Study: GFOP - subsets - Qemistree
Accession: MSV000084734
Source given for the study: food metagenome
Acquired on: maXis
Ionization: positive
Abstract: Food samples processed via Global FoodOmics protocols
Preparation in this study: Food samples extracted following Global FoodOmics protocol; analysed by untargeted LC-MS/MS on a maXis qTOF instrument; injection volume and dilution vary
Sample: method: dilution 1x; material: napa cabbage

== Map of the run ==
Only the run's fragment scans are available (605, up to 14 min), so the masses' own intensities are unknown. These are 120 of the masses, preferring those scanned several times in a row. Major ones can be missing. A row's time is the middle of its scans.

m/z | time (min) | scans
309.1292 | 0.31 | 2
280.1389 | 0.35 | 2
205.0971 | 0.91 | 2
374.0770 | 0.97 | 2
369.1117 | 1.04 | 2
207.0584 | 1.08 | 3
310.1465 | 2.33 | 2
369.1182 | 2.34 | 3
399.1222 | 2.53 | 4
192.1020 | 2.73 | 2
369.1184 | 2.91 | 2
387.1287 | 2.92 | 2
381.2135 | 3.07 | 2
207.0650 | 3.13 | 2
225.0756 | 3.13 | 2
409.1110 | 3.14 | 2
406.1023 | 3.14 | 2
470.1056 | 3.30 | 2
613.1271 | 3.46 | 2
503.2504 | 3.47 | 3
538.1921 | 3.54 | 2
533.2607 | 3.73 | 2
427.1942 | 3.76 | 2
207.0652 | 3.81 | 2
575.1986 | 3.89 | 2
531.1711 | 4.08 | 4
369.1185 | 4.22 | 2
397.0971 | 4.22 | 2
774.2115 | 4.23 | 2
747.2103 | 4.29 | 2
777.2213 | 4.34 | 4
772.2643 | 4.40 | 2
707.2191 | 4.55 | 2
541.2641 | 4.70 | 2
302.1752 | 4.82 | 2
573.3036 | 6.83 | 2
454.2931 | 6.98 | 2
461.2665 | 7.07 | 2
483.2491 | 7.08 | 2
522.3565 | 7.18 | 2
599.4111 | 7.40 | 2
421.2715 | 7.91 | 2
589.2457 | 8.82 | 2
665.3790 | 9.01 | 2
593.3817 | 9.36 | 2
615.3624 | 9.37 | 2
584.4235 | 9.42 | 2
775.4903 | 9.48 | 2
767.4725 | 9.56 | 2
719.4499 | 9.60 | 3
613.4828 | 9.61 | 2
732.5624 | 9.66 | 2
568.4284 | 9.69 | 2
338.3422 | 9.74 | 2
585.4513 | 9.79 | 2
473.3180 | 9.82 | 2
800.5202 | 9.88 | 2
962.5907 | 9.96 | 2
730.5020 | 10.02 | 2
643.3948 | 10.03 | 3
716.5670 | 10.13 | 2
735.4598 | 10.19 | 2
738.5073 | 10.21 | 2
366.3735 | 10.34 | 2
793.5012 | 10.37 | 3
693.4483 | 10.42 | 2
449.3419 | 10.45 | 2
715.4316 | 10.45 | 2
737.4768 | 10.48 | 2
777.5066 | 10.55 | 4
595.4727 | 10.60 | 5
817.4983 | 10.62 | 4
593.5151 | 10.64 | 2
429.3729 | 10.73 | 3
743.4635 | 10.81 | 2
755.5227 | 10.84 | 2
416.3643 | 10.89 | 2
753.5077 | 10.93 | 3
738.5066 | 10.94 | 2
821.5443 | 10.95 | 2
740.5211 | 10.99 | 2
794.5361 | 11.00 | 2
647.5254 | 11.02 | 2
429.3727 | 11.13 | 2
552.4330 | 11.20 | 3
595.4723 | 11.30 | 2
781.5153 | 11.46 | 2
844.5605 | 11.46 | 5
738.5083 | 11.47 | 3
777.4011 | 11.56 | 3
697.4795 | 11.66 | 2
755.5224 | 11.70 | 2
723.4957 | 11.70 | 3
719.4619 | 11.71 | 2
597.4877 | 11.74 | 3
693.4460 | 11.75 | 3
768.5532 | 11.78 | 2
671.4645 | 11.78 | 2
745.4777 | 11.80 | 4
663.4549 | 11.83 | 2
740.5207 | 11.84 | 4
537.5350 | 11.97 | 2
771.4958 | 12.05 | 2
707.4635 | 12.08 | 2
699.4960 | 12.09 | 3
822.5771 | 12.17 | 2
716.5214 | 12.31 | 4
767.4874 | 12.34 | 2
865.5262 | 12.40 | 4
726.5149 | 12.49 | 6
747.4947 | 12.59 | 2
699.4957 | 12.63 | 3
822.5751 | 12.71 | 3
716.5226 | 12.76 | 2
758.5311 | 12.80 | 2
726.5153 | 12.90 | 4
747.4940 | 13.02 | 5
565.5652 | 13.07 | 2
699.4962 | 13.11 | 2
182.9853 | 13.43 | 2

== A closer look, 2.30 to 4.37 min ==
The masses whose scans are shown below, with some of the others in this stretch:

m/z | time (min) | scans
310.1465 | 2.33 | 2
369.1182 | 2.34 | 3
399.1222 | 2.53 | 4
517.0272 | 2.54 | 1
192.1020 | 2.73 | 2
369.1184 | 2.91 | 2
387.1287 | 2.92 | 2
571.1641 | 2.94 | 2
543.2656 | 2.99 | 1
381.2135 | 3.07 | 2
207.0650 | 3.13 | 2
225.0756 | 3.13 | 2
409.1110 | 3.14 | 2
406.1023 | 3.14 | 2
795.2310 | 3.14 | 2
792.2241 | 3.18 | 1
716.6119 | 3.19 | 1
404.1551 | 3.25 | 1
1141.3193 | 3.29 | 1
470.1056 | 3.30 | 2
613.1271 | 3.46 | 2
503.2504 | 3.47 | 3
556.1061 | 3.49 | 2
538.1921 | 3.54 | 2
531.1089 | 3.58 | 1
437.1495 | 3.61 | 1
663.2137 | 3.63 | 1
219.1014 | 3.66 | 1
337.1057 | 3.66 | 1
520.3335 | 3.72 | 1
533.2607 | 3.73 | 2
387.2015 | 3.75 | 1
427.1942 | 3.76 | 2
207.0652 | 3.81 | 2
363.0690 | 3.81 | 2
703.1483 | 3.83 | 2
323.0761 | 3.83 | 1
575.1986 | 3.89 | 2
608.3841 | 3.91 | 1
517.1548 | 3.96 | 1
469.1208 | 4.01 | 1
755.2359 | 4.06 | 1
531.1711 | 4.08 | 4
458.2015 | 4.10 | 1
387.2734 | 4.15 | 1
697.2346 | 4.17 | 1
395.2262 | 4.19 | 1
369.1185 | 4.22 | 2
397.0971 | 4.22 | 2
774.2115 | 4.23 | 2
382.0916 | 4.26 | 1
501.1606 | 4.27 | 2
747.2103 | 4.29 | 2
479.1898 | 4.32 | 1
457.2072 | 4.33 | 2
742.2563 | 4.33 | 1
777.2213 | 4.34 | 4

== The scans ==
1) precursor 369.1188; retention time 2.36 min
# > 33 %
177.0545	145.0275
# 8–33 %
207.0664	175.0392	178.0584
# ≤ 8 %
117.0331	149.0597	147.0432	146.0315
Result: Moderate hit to 4-Feruloylquinic acid, COc1cc(C=CC(=O)OC2C(O)CC(O)(C(=O)O)CC2O)ccc1O; C17H20O9 as [M+H]+. The formula is firmer than the structure. Ambiguous: 3-O-Feruloylquinic acid (COc1cc(C=CC(=O)OC2CC(O)(C(=O)O)CC(O)C2O)ccc1O) fits too.
Fragment ions: 117.0331 C8H5O+; 145.0275 C9H5O2+; 149.0597 C9H9O2+; 177.0545 C10H9O3+

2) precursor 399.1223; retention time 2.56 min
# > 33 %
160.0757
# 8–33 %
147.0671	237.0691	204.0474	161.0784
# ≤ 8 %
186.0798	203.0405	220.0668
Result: Ion C17H23N2O7S+, likely [M+H]+ of C17H22N2O7S; structure open. Confidence 0.97.
Structure candidates for C17H22N2O7S [M+H]+, most likely first: COc1cccc2[nH]cc(CC(=NO)SC3OC(CO)C(O)C(O)C3O)c12 (0.49); something else (0.51)
Fragment ions: 147.0671 C9H9NO+•; 160.0757 C10H10NO+; 204.0474 C11H10NOS+; 237.0691 C11H13N2O2S+

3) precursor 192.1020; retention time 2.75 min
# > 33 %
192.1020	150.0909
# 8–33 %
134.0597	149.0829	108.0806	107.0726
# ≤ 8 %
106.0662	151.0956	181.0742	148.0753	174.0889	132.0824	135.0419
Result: Composition C11H14NO2+; not identified further. Confidence 1.00. Class: Pyridines and derivatives.
Fragment ions: 107.0726 C7H9N+•; 108.0806 C7H10N+ loss of C4H4O2; 134.0597 C8H8NO+ loss of C3H6O; 148.0753 C9H10NO+ loss of C2H4O; 149.0829 C9H11NO+•; 150.0909 C9H12NO+ loss of C2H2O; 192.1020 C11H14NO2+ precursor

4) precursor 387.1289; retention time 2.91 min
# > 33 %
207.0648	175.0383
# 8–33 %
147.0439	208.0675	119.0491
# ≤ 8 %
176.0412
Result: Ion C17H23O10+, likely [M+H]+ of C17H22O10; structure open. Confidence 0.99.
Structure candidates for C17H22O10 [M+H]+, most likely first: COc1cc(C=CC(=O)OCC2OC(O)C(O)C(O)C2O)cc(OC)c1O (0.11); Sinapoylhexoside, COc1cc(C=CC(=O)OC2OC(CO)C(O)C(O)C2O)cc(OC)c1O (0.10); something else (0.79)
Fragment ions: 119.0491 C8H7O+; 147.0439 C9H7O2+; 175.0383 C10H7O3+; 207.0648 C11H11O4+

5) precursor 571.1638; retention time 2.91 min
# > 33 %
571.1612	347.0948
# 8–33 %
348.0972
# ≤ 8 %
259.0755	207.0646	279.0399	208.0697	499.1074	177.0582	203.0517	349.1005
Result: Ion C23H32NaO15+, likely [M+Na]+ of C23H32O15; structure open. Confidence 0.95.
Structure candidates for C23H32O15 [M+Na]+, most likely first: COc1cc(C=CC(=O)OC2OC(COC3OC(CO)C(O)C(O)C3O)C(O)C(O)C2O)cc(OC)c1O (in silico) (0.13); COc1cc(OC2OC(COC3OC(CO)C(O)C(O)C3O)C(O)C(O)C2O)c2c(c1C)OC(OC)C2=O (0.06); COc1cc(C=CC(=O)O)cc(OC)c1OC1OC(COC2OC(CO)C(O)C(O)C2O)C(O)C(O)C1O (in silico) (0.04); something else (0.77)
Fragment ions: 207.0646 C11H11O4+; 259.0755 C18H11O2+; 347.0948 C12H20NaO10+; 571.1612 C23H32NaO15+ precursor

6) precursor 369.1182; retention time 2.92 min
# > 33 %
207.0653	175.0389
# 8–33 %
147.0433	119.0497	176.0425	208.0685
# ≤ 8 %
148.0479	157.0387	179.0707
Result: Elutes with scan 4, and the two masses fit one molecule, C17H22O10, as [M+H]+ there and [M+H-H2O]+ here. That would make the ion C17H21O9+.
Fragment ions: 119.0497 C8H7O+; 147.0433 C9H7O2+; 175.0389 C10H7O3+; 207.0653 C11H11O4+

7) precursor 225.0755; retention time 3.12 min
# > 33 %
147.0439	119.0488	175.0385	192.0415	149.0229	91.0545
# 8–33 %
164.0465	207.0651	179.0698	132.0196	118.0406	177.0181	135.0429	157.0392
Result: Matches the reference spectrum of Sinapic acid. Formula C11H12O5, ion [M+H]+, structure COc1cc(C=CC(=O)O)cc(OC)c1O.
Fragment ions: 91.0545 C7H7+ benzyl/tropylium; 118.0406 C8H6O+•; 119.0488 C8H7O+; 147.0439 C9H7O2+ coumaroyl acylium; 149.0229 C8H5O3+ loss of C3H8O2; 164.0465 C9H8O3+•; 175.0385 C10H7O3+; 177.0181 C9H5O4+; 179.0698 C10H11O3+ loss of CH2O2; 192.0415 C10H8O4+•; 207.0651 C11H11O4+ loss of H2O

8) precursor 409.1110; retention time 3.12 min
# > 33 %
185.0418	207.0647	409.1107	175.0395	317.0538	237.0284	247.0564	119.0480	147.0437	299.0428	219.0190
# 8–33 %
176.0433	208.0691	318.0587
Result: Ion C17H22NaO10+, likely [M+Na]+ of C17H22O10; structure open.

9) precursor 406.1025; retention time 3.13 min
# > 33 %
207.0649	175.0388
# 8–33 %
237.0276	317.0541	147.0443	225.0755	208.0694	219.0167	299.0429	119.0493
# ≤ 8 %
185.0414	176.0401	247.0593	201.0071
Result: Unknown.

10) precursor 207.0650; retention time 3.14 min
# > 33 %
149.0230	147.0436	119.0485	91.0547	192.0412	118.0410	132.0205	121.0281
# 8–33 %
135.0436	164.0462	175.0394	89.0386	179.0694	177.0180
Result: Comes out with scan 7, and the two masses fit one molecule, C11H12O5, as [M+H]+ there and [M+H-H2O]+ here. That would make the ion C11H11O4+.
Fragment ions: 89.0386 C7H5+; 91.0547 C7H7+; 118.0410 C8H6O+•; 119.0485 C8H7O+ loss of C3H4O3; 121.0281 C7H5O2+ loss of C4H6O2; 135.0436 C8H7O2+ loss of C3H4O2; 147.0436 C9H7O2+ loss of C2H4O2; 149.0230 C8H5O3+ loss of C3H6O; 164.0462 C9H8O3+•; 175.0394 C10H7O3+ loss of CH4O; 177.0180 C9H5O4+ loss of C2H6; 179.0694 C10H11O3+ loss of CO; 192.0412 C10H8O4+•

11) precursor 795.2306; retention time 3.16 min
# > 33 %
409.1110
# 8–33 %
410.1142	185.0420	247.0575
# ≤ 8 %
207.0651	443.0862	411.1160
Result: Appears at about the same time as scan 8, and the two masses fit one molecule, C17H22O10, as [M+Na]+ there and [2M+Na]+ here. The ion is then C34H44NaO20+.
Fragment ions: 185.0420 C6H10NaO5+; 207.0651 C11H11O4+; 247.0575 C11H12NaO5+; 443.0862 C11H23O18+

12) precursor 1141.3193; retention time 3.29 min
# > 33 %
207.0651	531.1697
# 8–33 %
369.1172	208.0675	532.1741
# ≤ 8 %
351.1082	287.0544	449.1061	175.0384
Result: [M+H]+ of C50H60O30; a weak lead is COc1cc(C=CC(=O)OC2C(OC3C(Oc4c(-c5ccc(O)cc5)oc5cc(OC6OC(CO)C(OC7OC(CO)C(O)C(O)C7O)C(O)C6O)cc(O)c5c4=O)OC(CO)C(O)C3O)OC(CO)C(O)C2O)cc(OC)c1O or something close to it. Confidence 0.50.
Fragment ions: 207.0651 C11H11O4+; 287.0544 C15H11O6+; 351.1082 C17H19O8+; 369.1172 C17H21O9+; 449.1061 C21H21O11+

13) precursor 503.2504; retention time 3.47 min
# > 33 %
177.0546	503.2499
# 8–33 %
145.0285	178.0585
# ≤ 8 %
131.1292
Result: Composition C25H35N4O7+; not identified further. Confidence 0.93.
Fragment ions: 131.1292 C5H15N4+; 145.0285 C9H5O2+; 177.0546 C10H9O3+; 503.2499 C25H35N4O7+ precursor

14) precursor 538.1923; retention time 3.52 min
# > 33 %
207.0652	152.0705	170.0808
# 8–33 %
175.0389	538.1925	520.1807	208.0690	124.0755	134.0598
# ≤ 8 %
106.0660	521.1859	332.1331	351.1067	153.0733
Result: Ion C25H32NO12+, likely [M+H]+ of C25H31NO12; structure open. Confidence 0.97.
Structure candidates for C25H31NO12 [M+H]+, most likely first: COc1cc(C=CC(=O)OCC2OC(OCc3cnc(C)c(O)c3CO)C(O)C(O)C2O)cc(OC)c1O (in silico) (0.19); something else (0.81)
Fragment ions: 106.0660 C7H8N+; 124.0755 C7H10NO+; 134.0598 C8H8NO+; 152.0705 C8H10NO2+; 170.0808 C8H12NO3+; 175.0389 C10H7O3+; 207.0652 C11H11O4+; 332.1331 C14H22NO8+; 351.1067 C17H19O8+; 520.1807 C25H30NO11+ loss of H2O; 538.1925 C25H32NO12+ precursor

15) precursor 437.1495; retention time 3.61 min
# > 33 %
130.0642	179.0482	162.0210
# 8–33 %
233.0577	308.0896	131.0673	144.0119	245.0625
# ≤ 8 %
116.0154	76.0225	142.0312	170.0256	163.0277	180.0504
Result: [M+H]+ of C19H24N4O6S; a weak lead is O=C(O)CNC(=O)C(CS)NC(=O)CCC(NCc1c[nH]c2ccccc12)C(=O)O or something close to it. Confidence 0.61.
Structure candidates for C19H24N4O6S [M+H]+, most likely first: O=C(O)CNC(=O)C(CS)NC(=O)CCC(NCc1c[nH]c2ccccc12)C(=O)O (0.20); NC(CCC(=O)NC(CSCc1c[nH]c2ccccc12)C(=O)NCC(=O)O)C(=O)O (0.05); something else (0.75)
Fragment ions: 130.0642 C9H8N+; 142.0312 C6H8NOS+; 144.0119 C5H6NO2S+; 245.0625 C14H13O2S+; 308.0896 C10H18N3O6S+

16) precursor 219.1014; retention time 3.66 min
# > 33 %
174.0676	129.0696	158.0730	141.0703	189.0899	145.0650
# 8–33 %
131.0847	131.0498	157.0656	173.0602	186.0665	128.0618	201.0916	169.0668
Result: Composition C13H15O3+; not identified further. Confidence 1.00.
Fragment ions: 128.0618 C10H8+•; 129.0696 C10H9+ loss of C3H6O3; 131.0498 C9H7O+ loss of C4H8O2; 131.0847 C10H11+ loss of C3H4O3; 141.0703 C11H9+ loss of C2H6O3; 145.0650 C10H9O+ loss of C3H6O2; 157.0656 C11H9O+ loss of C2H6O2; 158.0730 C11H10O+•; 173.0602 C11H9O2+ loss of C2H6O; 174.0676 C11H10O2+•; 186.0665 C12H10O2+•; 189.0899 C12H13O2+ loss of CH2O; 201.0916 C13H13O2+ loss of H2O

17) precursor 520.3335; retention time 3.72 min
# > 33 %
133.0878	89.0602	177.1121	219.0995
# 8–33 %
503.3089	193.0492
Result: Composition C22H50NO12+; not identified further. Confidence 1.00.
Fragment ions: 89.0602 C4H9O2+; 177.1121 C8H17O4+; 193.0492 C10H9O4+

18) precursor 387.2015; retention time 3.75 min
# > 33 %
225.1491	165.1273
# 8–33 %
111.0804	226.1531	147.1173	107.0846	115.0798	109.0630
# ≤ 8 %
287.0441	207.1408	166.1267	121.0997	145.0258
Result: Ion C19H31O8+, likely [M+H]+ of C19H30O8; structure open. Confidence 0.73.
Structure candidates for C19H30O8 [M+H]+, most likely first: CC(=O)C=CC1C2(C)COC1(C)CC(OC1OC(CO)C(O)C(O)C1O)C2 (0.08); CC(=O)C=C(O)C1=C(C)CC(OC2OC(CO)C(O)C(O)C2O)CC1(C)C (0.07); something else (0.85)
Fragment ions: 107.0846 C8H11+; 111.0804 C7H11O+; 147.1173 C11H15+; 165.1273 C11H17O+; 225.1491 C13H21O3+

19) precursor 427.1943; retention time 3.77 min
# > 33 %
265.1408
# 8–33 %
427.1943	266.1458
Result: Ion formula probably C19H32NaO9+. A better scan would help confirm this. Confidence 0.85.
Fragment ions: 265.1408 C13H22NaO4+; 427.1943 C19H32NaO9+ precursor

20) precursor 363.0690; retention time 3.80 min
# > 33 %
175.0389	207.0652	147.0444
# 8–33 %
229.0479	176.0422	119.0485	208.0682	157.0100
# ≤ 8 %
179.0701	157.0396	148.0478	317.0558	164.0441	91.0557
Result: [M+Na]+ of C15H16O9, probably Sinapoyl malate, COc1cc(C=CC(=O)OC(CC(=O)O)C(=O)O)cc(OC)c1O. Confidence 0.73.
Structure candidates for C15H16O9 [M+Na]+, most likely first: Sinapoyl malate, COc1cc(C=CC(=O)OC(CC(=O)O)C(=O)O)cc(OC)c1O (0.73); COc1cc(C=CC(=O)OC(=O)C(O)CC(=O)O)cc(OC)c1O (0.06); something else (0.21)
Fragment ions: 119.0485 C8H7O+; 147.0444 C9H7O2+ coumaroyl acylium; 157.0100 C4H6NaO5+; 175.0389 C10H7O3+; 179.0701 C10H11O3+ (piece *C=Cc1cc(OC)c(O)c(OC)c1); 207.0652 C11H11O4+ (piece *C(=O)C=Cc1cc(OC)c(O)c(OC)c1); 229.0479 C11H10NaO4+

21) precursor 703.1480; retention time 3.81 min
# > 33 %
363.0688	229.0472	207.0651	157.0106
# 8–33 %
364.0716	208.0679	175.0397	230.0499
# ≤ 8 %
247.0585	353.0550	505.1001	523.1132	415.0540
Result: Comes out with scan 20, and together they fit one molecule, C15H16O9, as [M+Na]+ there and [2M+Na]+ here. That would make the ion C30H32NaO18+.
Fragment ions: 157.0106 C4H6NaO5+; 175.0397 C10H7O3+; 207.0651 C11H11O4+; 229.0472 C11H10NaO4+; 247.0585 C11H12NaO5+; 363.0688 C15H16NaO9+

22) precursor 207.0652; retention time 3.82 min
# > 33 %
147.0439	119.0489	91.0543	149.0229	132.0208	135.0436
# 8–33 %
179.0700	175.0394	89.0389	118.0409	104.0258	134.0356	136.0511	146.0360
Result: Composition C11H11O4+; not identified further. Confidence 1.00.
Fragment ions: 89.0389 C7H5+; 91.0543 C7H7+; 104.0258 C7H4O+•; 118.0409 C8H6O+•; 119.0489 C8H7O+ loss of C3H4O3; 134.0356 C8H6O2+•; 135.0436 C8H7O2+ loss of C3H4O2; 136.0511 C8H8O2+•; 146.0360 C9H6O2+•; 147.0439 C9H7O2+ loss of C2H4O2; 149.0229 C8H5O3+ loss of C3H6O; 175.0394 C10H7O3+ loss of CH4O; 179.0700 C10H11O3+ loss of CO

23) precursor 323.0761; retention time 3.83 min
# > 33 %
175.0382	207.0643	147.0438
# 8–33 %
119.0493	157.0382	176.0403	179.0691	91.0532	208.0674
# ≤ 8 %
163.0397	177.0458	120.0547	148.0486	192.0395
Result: Appears at about the same time as scan 20, and the two masses fit one molecule, C15H16O9, as [M+Na]+ there and [M+H-H2O]+ here. That would make the ion C15H15O8+.
Fragment ions: 91.0532 C7H7+; 119.0493 C8H7O+; 147.0438 C9H7O2+; 163.0397 C9H7O3+; 175.0382 C10H7O3+; 207.0643 C11H11O4+

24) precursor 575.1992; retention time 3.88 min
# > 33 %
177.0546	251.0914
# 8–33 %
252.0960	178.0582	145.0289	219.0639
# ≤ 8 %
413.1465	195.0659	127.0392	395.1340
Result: Ion formula probably C25H35O15+. Confidence 0.51.
Fragment ions: 127.0392 C6H7O3+; 145.0289 C9H5O2+; 177.0546 C10H9O3+; 195.0659 C10H11O4+; 251.0914 C13H15O5+

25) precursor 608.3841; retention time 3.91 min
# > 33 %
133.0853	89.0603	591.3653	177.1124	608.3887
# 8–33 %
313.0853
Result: [M+NH4]+ of C26H54O14, probably HO-PEG13-OH, OCCOCCOCCOCCOCCOCCOCCOCCOCCOCCOCCOCCOCCO. Confidence 0.75.
Structure candidates for C26H54O14 [M+NH4]+, most likely first: HO-PEG13-OH, OCCOCCOCCOCCOCCOCCOCCOCCOCCOCCOCCOCCOCCO (0.75); something else (0.25)
Fragment ions: 89.0603 C4H9O2+ (piece *CCOCCO); 133.0853 C6H13O3+ (piece *CCOCCOCCO); 177.1124 C8H17O4+ (piece *CCOCCOCCOCCO); 608.3887 C26H58NO14+ precursor

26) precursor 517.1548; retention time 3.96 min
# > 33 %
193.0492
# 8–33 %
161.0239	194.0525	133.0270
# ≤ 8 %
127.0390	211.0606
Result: Composition C22H29O14+; not identified further. Confidence 1.00.
Fragment ions: 161.0239 C9H5O3+; 193.0492 C10H9O4+

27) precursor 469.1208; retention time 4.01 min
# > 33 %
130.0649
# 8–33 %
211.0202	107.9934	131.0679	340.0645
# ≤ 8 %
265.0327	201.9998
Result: By mass alone: 130.0649 C9H8N+. Often a marker: 130.0649 (indole methylene); isomers are possible.

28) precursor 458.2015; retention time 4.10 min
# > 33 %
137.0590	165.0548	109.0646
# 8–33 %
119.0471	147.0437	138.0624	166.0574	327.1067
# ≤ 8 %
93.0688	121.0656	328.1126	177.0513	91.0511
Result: Ion formula probably C21H32NO10+. Confidence 0.55.
Structure candidates for C21H28O10 [M+NH4]+, most likely first: COc1cc(C(O)C(CO)Oc2c(OC)cc(C(O)C(O)CO)cc2OC)ccc1O (0.13); something else (0.87)
Fragment ions: 93.0688 C7H9+; 109.0646 C7H9O+; 121.0656 C8H9O+; 137.0590 C8H9O2+; 147.0437 C9H7O2+; 165.0548 C9H9O3+; 327.1067 C15H19O8+

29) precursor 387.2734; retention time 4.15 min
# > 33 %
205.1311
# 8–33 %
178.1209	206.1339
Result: Composition C20H36N4NaO2+; not identified further. Confidence 0.98.
Fragment ions: 205.1311 C10H18N2NaO+

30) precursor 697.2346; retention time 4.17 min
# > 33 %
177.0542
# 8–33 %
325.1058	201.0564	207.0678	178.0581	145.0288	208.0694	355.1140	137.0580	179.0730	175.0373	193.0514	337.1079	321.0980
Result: Ion C32H41O17+, likely [M+H]+ of C32H40O17; structure open. A better scan would help confirm this. Confidence 0.72.
Fragment ions: 145.0288 C9H5O2+; 177.0542 C10H9O3+; 321.0980 C16H17O7+; 325.1058 C19H17O5+; 337.1079 C20H17O5+

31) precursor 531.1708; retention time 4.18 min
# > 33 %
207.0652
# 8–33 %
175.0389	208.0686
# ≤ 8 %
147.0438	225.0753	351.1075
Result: Composition C23H31O14+; not identified further. Confidence 1.00. Class: Cinnamic acids and derivatives.
Fragment ions: 147.0438 C9H7O2+; 175.0389 C10H7O3+; 207.0652 C11H11O4+; 225.0753 C11H13O5+

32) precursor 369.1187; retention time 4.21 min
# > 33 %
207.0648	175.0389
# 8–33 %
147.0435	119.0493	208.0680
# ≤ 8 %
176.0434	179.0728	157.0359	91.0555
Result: Composition C17H21O9+; not identified further. Confidence 1.00.
Fragment ions: 119.0493 C8H7O+; 147.0435 C9H7O2+; 175.0389 C10H7O3+; 207.0648 C11H11O4+

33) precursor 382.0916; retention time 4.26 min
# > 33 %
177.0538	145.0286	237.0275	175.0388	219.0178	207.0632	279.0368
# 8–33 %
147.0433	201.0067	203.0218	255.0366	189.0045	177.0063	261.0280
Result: Candidate ion formulas, none certain: C12H20N3O9S+ 0.22.

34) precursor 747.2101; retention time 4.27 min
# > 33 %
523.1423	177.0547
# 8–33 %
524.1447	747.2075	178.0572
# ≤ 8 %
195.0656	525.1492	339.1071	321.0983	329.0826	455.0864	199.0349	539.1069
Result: Ion C33H40NaO18+, likely [M+Na]+ of C33H40O18; structure open. Confidence 0.98.
Structure candidates for C33H40O18 [M+Na]+, most likely first: 2-Feruloyl-1-sinapoylgentiobiose, COc1cc(C=CC(=O)OC2C(OC(=O)C=Cc3cc(OC)c(O)c(OC)c3)OC(COC3OC(CO)C(O)C(O)C3O)C(O)C2O)ccc1O (0.14); something else (0.86)
Fragment ions: 177.0547 C10H9O3+; 195.0656 C10H11O4+; 329.0826 C12H18NaO9+; 339.1071 C16H19O8+; 455.0864 C12H23O18+; 747.2075 C33H40NaO18+ precursor

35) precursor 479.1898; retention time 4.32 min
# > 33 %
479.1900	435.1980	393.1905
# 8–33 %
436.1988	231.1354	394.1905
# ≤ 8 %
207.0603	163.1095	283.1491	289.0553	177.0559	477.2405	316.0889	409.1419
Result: Ion C22H32NaO10+, likely [M+Na]+ of C22H32O10; structure open. A better scan would help confirm this. Confidence 0.89.
Structure candidates for C22H32O10 [M+Na]+, most likely first: CC1=CC(=O)CC(C)(C)C1C=CC(C)OC1OC(COC(=O)CC(=O)O)C(O)C(O)C1O (in silico) (0.15); something else (0.85)
Fragment ions: 163.1095 C9H16NaO+; 231.1354 C13H20NaO2+; 289.0553 C11H13O9+; 393.1905 C21H29O7+ loss of CH3NaO3; 435.1980 C21H32NaO8+ loss of CO2; 479.1900 C22H32NaO10+ precursor

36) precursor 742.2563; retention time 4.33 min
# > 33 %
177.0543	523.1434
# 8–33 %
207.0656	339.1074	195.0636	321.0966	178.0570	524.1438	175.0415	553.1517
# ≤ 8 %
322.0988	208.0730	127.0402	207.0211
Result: Appears at about the same time as scan 34, and together they fit one molecule, C33H40O18, as [M+Na]+ there and [M+NH4]+ here. [M+NH4]+ of C33H40O18; a weak lead is COc1cc(C=CC(=O)OC2OC(COC3OC(COC(=O)C=Cc4cc(OC)c(O)c(OC)c4)C(O)C(O)C3O)C(O)C(O)C2O)ccc1O or something close to it. Confidence 0.52.
Fragment ions: 177.0543 C10H9O3+; 207.0656 C11H11O4+; 321.0966 C16H17O7+; 339.1074 C16H19O8+; 523.1434 C24H27O13+

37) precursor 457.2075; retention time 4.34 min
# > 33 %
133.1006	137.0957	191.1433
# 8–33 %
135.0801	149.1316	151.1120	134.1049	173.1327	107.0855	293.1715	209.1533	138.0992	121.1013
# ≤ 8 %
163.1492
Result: Comes out with scan 35, and together they fit one molecule, C22H32O10, as [M+Na]+ there and [M+H]+ here. The ion is then C22H33O10+.
Structure candidates for C22H32O10 [M+H]+, most likely first: CC1=CC(=O)CC(C)(C)C1C=CC(C)OC1OC(COC(=O)CC(=O)O)C(O)C(O)C1O (in silico) (0.19); something else (0.81)
Fragment ions: 107.0855 C8H11+; 121.1013 C9H13+; 133.1006 C10H13+; 135.0801 C9H11O+; 137.0957 C9H13O+; 149.1316 C11H17+; 151.1120 C10H15O+; 173.1327 C13H17+; 191.1433 C13H19O+; 209.1533 C13H21O2+

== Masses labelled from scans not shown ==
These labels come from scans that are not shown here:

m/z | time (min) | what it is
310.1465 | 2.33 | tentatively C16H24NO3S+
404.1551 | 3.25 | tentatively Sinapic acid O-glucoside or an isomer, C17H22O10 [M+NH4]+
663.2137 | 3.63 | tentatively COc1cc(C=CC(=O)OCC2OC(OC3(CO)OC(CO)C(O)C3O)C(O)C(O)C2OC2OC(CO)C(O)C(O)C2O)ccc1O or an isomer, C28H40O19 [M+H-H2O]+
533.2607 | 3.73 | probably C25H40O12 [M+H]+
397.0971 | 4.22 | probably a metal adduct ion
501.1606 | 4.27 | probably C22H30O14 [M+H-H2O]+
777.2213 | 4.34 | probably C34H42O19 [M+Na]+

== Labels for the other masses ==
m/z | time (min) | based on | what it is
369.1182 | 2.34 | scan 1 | tentatively 4-Feruloylquinic acid or an isomer, C17H20O9 [M+H]+
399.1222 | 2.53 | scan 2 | probably C17H22N2O7S [M+H]+
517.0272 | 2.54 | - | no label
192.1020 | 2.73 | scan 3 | C11H14NO2+
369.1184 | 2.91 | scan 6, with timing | probably [M+H-H2O]+ of the molecule that gives 387.1287 (C17H22O10)
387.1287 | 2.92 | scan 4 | probably C17H22O10 [M+H]+
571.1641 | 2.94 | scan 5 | probably C23H32O15 [M+Na]+
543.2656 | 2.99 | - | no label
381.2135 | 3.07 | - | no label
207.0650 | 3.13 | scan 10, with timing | probably [M+H-H2O]+ of the molecule that gives 225.0756 (putatively Sinapic acid)
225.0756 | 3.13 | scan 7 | putatively Sinapic acid, C11H12O5 [M+H]+
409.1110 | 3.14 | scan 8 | probably C17H22O10 [M+Na]+
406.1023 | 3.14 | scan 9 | no label
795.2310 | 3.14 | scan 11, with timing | probably [2M+Na]+ of the molecule that gives 409.1110 (C17H22O10)
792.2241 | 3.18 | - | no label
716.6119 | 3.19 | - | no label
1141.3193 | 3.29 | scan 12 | tentatively COc1cc(C=CC(=O)OC2C(OC3C(Oc4c(-c5ccc(O)cc5)oc5cc(OC6OC(CO)C(OC7OC(CO)C(O)C(O)C7O)C(O)C6O)cc(O)c5c4=O)OC(CO)C(O)C3O)OC(CO)C(O)C2O)cc(OC)c1O or an isomer, C50H60O30 [M+H]+
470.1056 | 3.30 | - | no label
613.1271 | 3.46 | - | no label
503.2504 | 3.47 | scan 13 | C25H35N4O7+
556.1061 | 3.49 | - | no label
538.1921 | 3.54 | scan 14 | probably C25H31NO12 [M+H]+
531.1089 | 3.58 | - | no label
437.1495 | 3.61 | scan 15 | tentatively O=C(O)CNC(=O)C(CS)NC(=O)CCC(NCc1c[nH]c2ccccc12)C(=O)O or an isomer, C19H24N4O6S [M+H]+
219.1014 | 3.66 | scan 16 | C13H15O3+
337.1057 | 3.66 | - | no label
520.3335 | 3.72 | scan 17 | C22H50NO12+
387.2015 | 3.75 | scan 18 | probably C19H30O8 [M+H]+
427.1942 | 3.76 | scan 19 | tentatively C19H32NaO9+
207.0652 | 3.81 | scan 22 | C11H11O4+
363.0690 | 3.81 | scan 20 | likely Sinapoyl malate, C15H16O9 [M+Na]+
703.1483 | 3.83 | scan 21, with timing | probably [2M+Na]+ of the molecule that gives 363.0690 (likely Sinapoyl malate)
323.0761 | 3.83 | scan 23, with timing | probably [M+H-H2O]+ of the molecule that gives 363.0690 (likely Sinapoyl malate)
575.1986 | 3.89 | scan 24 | tentatively C25H35O15+
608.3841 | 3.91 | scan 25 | likely HO-PEG13-OH, C26H54O14 [M+NH4]+, usually a lab contaminant
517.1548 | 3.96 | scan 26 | C22H29O14+
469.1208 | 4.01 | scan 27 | no label
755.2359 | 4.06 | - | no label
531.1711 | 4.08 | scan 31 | C23H31O14+
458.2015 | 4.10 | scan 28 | tentatively C21H32NO10+
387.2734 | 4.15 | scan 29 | C20H36N4NaO2+
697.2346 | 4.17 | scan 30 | probably C32H40O17 [M+H]+
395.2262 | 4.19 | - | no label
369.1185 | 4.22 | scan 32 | C17H21O9+
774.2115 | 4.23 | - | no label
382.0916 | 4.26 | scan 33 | no label
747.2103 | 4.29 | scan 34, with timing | probably [M+Na]+ of the molecule that gives 742.2563 (C33H40O18)
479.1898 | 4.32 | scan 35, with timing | probably [M+Na]+ of the molecule that gives 457.2072 (C22H32O10)
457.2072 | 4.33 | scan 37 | probably C22H32O10 [M+H]+
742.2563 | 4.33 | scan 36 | tentatively COc1cc(C=CC(=O)OC2OC(COC3OC(COC(=O)C=Cc4cc(OC)c(O)c(OC)c4)C(O)C(O)C3O)C(O)C(O)C2O)ccc1O or an isomer, C33H40O18 [M+NH4]+

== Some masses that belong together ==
- At 2.92 min, 2 masses probably come from one molecule, C17H22O10: 387.1287 [M+H]+ and 369.1184 [M+H-H2O]+.
- At 3.13 min, 2 masses probably come from one molecule, putatively Sinapic acid (C11H12O5): 225.0756 [M+H]+ and 207.0650 [M+H-H2O]+.
- At 3.14 min, 2 masses probably come from one molecule, C17H22O10: 409.1110 [M+Na]+ and 795.2310 [2M+Na]+.
- At 3.81 min, 3 masses probably come from one molecule, likely Sinapoyl malate (C15H16O9): 363.0690 [M+Na]+, 323.0761 [M+H-H2O]+ and 703.1483 [2M+Na]+.
- At 4.33 min, 2 masses probably come from one molecule, C22H32O10: 457.2072 [M+H]+ and 479.1898 [M+Na]+.
- At 4.33 min, 2 masses probably come from one molecule, tentatively COc1cc(C=CC(=O)OC2OC(COC3OC(COC(=O)C=Cc4cc(OC)c(O)c(OC)c4)C(O)C(O)C3O)C(O)C(O)C2O)ccc1O or an isomer (C33H40O18): 742.2563 [M+NH4]+ and 747.2103 [M+Na]+.